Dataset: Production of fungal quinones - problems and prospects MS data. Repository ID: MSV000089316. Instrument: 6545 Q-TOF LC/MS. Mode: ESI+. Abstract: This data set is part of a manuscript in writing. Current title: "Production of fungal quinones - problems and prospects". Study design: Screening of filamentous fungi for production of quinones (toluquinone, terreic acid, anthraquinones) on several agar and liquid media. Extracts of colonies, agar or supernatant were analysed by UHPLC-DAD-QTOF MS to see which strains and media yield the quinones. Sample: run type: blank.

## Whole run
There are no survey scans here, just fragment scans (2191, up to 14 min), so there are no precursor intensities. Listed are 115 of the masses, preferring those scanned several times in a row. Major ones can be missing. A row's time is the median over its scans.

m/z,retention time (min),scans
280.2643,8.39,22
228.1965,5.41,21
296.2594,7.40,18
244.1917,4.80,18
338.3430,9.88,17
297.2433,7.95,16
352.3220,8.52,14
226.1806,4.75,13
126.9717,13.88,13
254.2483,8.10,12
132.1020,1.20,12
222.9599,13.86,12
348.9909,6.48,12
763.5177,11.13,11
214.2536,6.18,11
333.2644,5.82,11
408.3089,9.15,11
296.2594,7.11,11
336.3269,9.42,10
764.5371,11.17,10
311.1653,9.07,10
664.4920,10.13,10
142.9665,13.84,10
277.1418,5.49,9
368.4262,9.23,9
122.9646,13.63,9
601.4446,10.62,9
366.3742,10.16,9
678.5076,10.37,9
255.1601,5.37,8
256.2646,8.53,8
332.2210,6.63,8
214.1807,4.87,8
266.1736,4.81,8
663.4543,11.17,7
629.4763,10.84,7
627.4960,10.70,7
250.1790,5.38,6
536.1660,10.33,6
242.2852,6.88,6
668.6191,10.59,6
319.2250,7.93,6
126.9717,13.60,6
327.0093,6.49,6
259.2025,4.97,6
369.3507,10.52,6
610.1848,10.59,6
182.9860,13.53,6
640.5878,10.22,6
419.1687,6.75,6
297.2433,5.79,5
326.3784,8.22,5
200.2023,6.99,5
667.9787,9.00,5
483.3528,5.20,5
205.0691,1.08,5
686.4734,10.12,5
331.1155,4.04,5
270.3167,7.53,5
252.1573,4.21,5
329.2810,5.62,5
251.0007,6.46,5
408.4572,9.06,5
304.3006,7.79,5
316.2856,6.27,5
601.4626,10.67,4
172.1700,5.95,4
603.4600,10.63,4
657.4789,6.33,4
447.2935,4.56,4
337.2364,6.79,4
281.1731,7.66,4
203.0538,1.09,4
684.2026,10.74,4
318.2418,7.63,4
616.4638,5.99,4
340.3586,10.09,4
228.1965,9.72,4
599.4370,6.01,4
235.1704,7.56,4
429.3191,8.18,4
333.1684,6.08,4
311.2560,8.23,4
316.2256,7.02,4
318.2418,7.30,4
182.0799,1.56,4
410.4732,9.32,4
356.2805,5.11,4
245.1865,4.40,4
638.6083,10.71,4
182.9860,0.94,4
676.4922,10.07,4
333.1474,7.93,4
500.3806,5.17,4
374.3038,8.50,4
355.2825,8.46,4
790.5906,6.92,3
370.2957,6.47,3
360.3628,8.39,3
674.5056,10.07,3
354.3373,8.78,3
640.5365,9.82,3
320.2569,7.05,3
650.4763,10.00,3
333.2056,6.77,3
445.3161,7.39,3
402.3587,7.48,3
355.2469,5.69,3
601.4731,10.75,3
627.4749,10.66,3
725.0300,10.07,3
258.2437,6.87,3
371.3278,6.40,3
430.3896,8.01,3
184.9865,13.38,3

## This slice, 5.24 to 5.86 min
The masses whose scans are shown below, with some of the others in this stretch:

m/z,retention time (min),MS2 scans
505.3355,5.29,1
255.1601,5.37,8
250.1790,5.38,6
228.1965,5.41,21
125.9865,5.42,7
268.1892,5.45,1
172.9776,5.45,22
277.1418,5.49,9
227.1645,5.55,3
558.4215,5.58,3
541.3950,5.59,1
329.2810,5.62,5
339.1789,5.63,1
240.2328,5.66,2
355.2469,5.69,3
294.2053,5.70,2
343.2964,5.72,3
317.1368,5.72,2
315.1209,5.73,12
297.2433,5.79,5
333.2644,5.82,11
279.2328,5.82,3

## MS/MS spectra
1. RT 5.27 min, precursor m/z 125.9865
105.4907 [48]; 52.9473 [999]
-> Likely inorganic or metal-containing ion. This scan alone may not settle the call.

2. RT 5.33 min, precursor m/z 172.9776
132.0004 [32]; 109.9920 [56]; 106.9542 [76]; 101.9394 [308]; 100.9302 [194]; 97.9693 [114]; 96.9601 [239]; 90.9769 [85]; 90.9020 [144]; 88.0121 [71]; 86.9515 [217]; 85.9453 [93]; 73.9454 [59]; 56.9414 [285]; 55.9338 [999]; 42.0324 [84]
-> Likely inorganic or metal-containing ion.

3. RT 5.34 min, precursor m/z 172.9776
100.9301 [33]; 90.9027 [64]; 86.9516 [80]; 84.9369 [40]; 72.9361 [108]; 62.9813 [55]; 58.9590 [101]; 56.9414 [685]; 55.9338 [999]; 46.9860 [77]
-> Likely inorganic or metal-containing ion.

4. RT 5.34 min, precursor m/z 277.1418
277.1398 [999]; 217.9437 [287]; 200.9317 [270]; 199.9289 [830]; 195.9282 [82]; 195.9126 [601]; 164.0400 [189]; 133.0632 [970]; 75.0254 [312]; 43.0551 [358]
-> Ion formula C14H22NaO4+; adduct and structure open. Another ion of the same compound would help confirm this.

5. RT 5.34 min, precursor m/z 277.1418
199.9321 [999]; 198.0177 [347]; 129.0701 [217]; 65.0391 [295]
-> Ion formula C14H22NaO4+; adduct and structure open. Another ion of the same compound would help confirm this. Some main peaks are unassigned, so the spectrum may be mixed.

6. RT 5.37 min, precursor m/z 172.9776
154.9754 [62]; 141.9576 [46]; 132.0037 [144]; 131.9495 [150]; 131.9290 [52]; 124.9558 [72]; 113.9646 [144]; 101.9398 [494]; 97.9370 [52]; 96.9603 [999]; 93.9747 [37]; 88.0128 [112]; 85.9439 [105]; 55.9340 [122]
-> Likely inorganic or metal-containing ion.

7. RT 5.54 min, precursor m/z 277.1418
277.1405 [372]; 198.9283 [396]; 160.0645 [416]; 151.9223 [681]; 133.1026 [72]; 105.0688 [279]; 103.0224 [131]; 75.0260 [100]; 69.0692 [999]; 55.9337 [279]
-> Small ions: 105.0688 C8H9+, 69.0692 C5H9+.

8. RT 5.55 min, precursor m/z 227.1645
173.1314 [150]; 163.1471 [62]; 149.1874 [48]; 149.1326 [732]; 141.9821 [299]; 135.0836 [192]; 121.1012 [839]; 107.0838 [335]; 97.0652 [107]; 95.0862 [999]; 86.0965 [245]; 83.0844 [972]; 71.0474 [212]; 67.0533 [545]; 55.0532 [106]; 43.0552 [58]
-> Losses from the precursor: 3 H2O to 173.1314. Small ions: 173.1314 C13H17+, 149.1326 C11H17+, 121.1012 C9H13+, 97.0652 C6H9O+, 67.0533 C5H7+.

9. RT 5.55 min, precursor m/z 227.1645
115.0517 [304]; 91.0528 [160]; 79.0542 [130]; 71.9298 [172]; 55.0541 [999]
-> Ion formula C13H23O3+; adduct and structure open.

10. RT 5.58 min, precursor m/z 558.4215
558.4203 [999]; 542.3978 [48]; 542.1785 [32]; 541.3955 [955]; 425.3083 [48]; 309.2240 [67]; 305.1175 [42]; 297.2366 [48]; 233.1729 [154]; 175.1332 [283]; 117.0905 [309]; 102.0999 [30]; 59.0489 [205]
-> Fragment formulas: 541.3955 C27H57O10+, 117.0905 C6H13O2+. Tentatively PPG (9), CC(O)COC(C)COC(C)COC(C)COC(C)COC(C)COC(C)COC(C)COC(C)CO (C27H56O10, [M+NH4]+).
Ranked candidates for C27H56O10 [M+NH4]+: 65% PPG (9), CC(O)COC(C)COC(C)COC(C)COC(C)COC(C)COC(C)COC(C)COC(C)CO; 35% other

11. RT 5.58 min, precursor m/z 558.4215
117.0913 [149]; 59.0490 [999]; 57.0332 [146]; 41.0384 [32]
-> Assigned ions: 117.0913 C6H13O2+, 59.0490 C3H7O+, 57.0332 C3H5O+. Best structure, with high confidence: PPG (9), CC(O)COC(C)COC(C)COC(C)COC(C)COC(C)COC(C)COC(C)COC(C)CO (C27H56O10, [M+NH4]+). Class: Organooxygen compounds.
Ranked candidates for C27H56O10 [M+NH4]+: 95% PPG (9), CC(O)COC(C)COC(C)COC(C)COC(C)COC(C)COC(C)COC(C)COC(C)CO; 5% other

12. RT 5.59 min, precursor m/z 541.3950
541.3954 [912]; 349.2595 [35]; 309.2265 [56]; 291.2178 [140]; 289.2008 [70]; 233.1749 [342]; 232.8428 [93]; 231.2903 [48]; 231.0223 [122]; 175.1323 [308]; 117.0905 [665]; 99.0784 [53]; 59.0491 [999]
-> Appears at about the same time as scan 11, and together they fit one molecule, C27H56O10, as [M+NH4]+ there and [M+H]+ here. Fragment formulas: 309.2265 C15H33O6+, 289.2008 C15H29O5+, 233.1749 C12H25O4+, 175.1323 C9H19O3+, 117.0905 C6H13O2+, 59.0491 C3H7O+. [M+H]+ of C27H56O10, probably PPG (9), CC(O)COC(C)COC(C)COC(C)COC(C)COC(C)COC(C)COC(C)COC(C)CO. Class: Organooxygen compounds.
Ranked candidates for C27H56O10 [M+H]+: 89% PPG (9), CC(O)COC(C)COC(C)COC(C)COC(C)COC(C)COC(C)COC(C)COC(C)CO; 11% other

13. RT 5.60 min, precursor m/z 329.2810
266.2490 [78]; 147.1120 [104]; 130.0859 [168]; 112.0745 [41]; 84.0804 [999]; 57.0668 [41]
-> Peaks explained: 147.1120 C6H15N2O2+, 130.0859 C6H12NO2+, 112.0745 C6H10NO+, 84.0804 C5H10N+. [M+H]+ of C18H36N2O3; a weak lead is Lauroyl Lysine, CCCCCCCCCCCC(=O)NCCCCC(N)C(=O)O or something close to it. Class: Carboxylic acids and derivatives.

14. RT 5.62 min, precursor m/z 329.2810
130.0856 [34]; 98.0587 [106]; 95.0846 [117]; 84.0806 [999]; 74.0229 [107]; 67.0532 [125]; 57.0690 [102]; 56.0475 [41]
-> Peaks explained: 95.0846 C7H11+, 84.0806 C5H10N+, 67.0532 C5H7+. Likely formula C18H36N2O3 ([M+H]+, ion C18H37N2O3+). Class: Carboxylic acids and derivatives.
Ranked candidates for C18H36N2O3 [M+H]+: 19% Lauroyl Lysine, CCCCCCCCCCCC(=O)NCCCCC(N)C(=O)O; 10% Lys-C12:0, CCCCCCCCCCCC(=O)NC(CCCCN)C(=O)O; 71% other

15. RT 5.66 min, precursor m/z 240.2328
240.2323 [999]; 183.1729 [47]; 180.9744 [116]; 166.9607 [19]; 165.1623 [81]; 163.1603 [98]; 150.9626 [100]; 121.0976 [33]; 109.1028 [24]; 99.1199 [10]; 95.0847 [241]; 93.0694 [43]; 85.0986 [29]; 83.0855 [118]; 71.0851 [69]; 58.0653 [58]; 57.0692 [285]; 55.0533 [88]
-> Peaks explained: 95.0847 C7H11+, 83.0855 C6H11+, 57.0692 C4H9+. Ion formula C15H30NO+; adduct and structure open.
Ranked candidates for C15H31NO2 [M+H-H2O]+: 15% Lauric isopropanolamide, CCCCCCCCCCCC(=O)NCC(C)O; 8% N-(3-hydroxypropyl)dodecanamide, CCCCCCCCCCCC(=O)NCCCO; 77% other

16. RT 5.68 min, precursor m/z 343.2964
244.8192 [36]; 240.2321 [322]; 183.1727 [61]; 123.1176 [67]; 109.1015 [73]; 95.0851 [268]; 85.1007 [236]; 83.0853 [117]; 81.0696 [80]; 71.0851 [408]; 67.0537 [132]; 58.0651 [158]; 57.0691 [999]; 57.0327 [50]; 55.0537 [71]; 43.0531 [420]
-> Assigned product ions: 240.2321 C15H30NO+, 71.0851 C5H11+, 57.0691 C4H9+, 43.0531 C3H7+. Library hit: Lauramidopropyl betaine; C19H38N2O3; [M+H]+; C(CCCCCCCCCC)C(=O)NCCC[N+](C)(C)CC(=O)[O-]. Chain, branch and double-bond positions are not determined. (Organic acids and derivatives / Carboxylic acids and derivatives)

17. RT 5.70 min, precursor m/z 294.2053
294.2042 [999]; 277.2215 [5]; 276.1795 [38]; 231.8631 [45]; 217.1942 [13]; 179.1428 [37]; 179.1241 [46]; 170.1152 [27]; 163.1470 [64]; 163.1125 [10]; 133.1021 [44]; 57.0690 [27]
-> Small ions: 163.1470 C12H19+, 57.0690 C4H9+.

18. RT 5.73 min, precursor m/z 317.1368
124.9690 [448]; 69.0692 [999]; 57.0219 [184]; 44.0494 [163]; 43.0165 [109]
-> Small ions: 69.0692 C5H9+, 44.0494 C2H6N+. Ranked ion formulas (unconfirmed): C14H25N2O2S2+ 0.11.

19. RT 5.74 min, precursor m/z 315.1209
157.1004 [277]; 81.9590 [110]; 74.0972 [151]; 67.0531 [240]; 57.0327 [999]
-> Small ions: 157.1004 C12H13+, 57.0327 C3H5O+.

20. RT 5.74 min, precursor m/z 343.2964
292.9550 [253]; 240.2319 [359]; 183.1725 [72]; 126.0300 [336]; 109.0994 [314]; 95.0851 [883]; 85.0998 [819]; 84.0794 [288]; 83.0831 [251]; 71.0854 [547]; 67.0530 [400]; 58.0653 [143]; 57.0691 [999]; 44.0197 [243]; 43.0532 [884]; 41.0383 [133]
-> Ion formula C19H39N2O3+; adduct and structure open. Class: Carboxylic acids and derivatives. This scan alone may not settle the call.

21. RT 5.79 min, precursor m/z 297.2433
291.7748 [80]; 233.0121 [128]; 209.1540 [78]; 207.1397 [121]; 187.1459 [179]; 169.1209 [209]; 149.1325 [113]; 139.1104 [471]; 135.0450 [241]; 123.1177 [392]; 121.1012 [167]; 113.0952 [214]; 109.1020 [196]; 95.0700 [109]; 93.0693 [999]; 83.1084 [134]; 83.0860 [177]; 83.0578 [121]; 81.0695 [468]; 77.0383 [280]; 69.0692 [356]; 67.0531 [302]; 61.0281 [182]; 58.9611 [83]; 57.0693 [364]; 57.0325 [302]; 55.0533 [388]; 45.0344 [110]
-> Fragments: 139.1104 C9H15O+, 93.0693 C7H9+. Ion formula C18H33O3+; adduct and structure open.

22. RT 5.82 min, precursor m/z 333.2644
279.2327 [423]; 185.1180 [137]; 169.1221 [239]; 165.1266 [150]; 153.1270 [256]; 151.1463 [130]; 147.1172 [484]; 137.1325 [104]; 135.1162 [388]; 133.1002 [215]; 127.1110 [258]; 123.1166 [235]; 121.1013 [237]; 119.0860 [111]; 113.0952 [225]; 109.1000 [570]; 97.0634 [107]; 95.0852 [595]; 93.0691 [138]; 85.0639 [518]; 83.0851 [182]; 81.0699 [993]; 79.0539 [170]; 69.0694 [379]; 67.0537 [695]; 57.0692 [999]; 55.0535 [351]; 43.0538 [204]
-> Assigned product ions: 95.0852 C7H11+, 81.0699 C6H9+, 67.0537 C5H7+, 57.0692 C4H9+. Likely formula C18H36O5 ([M+H]+, ion C18H37O5+). Class: Fatty Acyls.
Ranked candidates for C18H36O5 [M+H]+: 9% 9,10,11-trihydroxyoctadecanoic acid, CCCCCCCC(O)C(O)C(O)CCCCCCCC(=O)O; 6% 10,11,12-trihydroxyoctadecanoic acid, CCCCCCC(O)C(O)C(O)CCCCCCCCC(=O)O; 6% 9,11,12-trihydroxyoctadecanoic acid, CCCCCCC(O)C(O)CC(O)CCCCCCCC(=O)O; 4% 9,10,12-trihydroxyoctadecanoic acid, CCCCCCC(O)CC(O)C(O)CCCCCCCC(=O)O; 75% other

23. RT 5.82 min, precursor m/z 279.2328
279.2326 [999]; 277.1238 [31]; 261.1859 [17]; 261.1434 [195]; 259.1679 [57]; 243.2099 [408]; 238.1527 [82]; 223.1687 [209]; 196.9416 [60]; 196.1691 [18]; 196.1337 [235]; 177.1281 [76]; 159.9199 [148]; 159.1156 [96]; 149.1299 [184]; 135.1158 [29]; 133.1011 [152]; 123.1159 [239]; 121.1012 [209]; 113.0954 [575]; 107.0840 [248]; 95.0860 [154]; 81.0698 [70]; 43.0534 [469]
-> Assigned ions: 243.2099 C18H27+, 223.1687 C14H23O2+, 123.1159 C9H15+, 121.1012 C9H13+, 113.0954 C7H13O+, 43.0534 C3H7+. Ion formula C18H31O2+; adduct and structure open. May be an in-source fragment.

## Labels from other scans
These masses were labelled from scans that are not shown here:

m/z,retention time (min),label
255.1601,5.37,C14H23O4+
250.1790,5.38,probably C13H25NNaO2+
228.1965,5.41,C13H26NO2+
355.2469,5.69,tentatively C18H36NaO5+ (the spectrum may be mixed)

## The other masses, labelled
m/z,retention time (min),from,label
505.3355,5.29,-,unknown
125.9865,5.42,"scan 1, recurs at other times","probably an inorganic or metal-containing ion (perhaps background, or a peak's tail)"
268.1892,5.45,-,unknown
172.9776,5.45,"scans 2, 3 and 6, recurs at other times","probably an inorganic or metal-containing ion (perhaps background, or a peak's tail)"
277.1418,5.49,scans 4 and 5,probably C14H22NaO4+
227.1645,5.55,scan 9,C13H23O3+
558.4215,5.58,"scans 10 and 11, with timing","probably [M+NH4]+ of the molecule that gives 541.3950 (likely PPG (9)), usually a lab contaminant"
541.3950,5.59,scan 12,"likely PPG (9), C27H56O10 [M+H]+, usually a lab contaminant"
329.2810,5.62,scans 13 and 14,"tentatively Lauroyl Lysine or an isomer, C18H36N2O3 [M+H]+"
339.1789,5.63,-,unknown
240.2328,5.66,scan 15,C15H30NO+
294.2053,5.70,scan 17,unknown
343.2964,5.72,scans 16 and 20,"putatively Lauramidopropyl betaine or an isomer, C19H38N2O3 [M+H]+, usually a lab contaminant"
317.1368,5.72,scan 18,unknown
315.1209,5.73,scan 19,unknown
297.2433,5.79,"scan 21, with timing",probably [M+H-2H2O]+ of the molecule that gives 333.2644 (C18H36O5)
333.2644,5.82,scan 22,probably C18H36O5 [M+H]+
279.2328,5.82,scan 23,C18H31O2+

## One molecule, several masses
- At 5.59 min, 2 masses probably come from one molecule, likely PPG (9) (C27H56O10), usually a lab contaminant: 541.3950 [M+H]+ and 558.4215 [M+NH4]+.
- At 5.82 min, 2 masses probably come from one molecule, C18H36O5: 333.2644 [M+H]+ and 297.2433 [M+H-2H2O]+.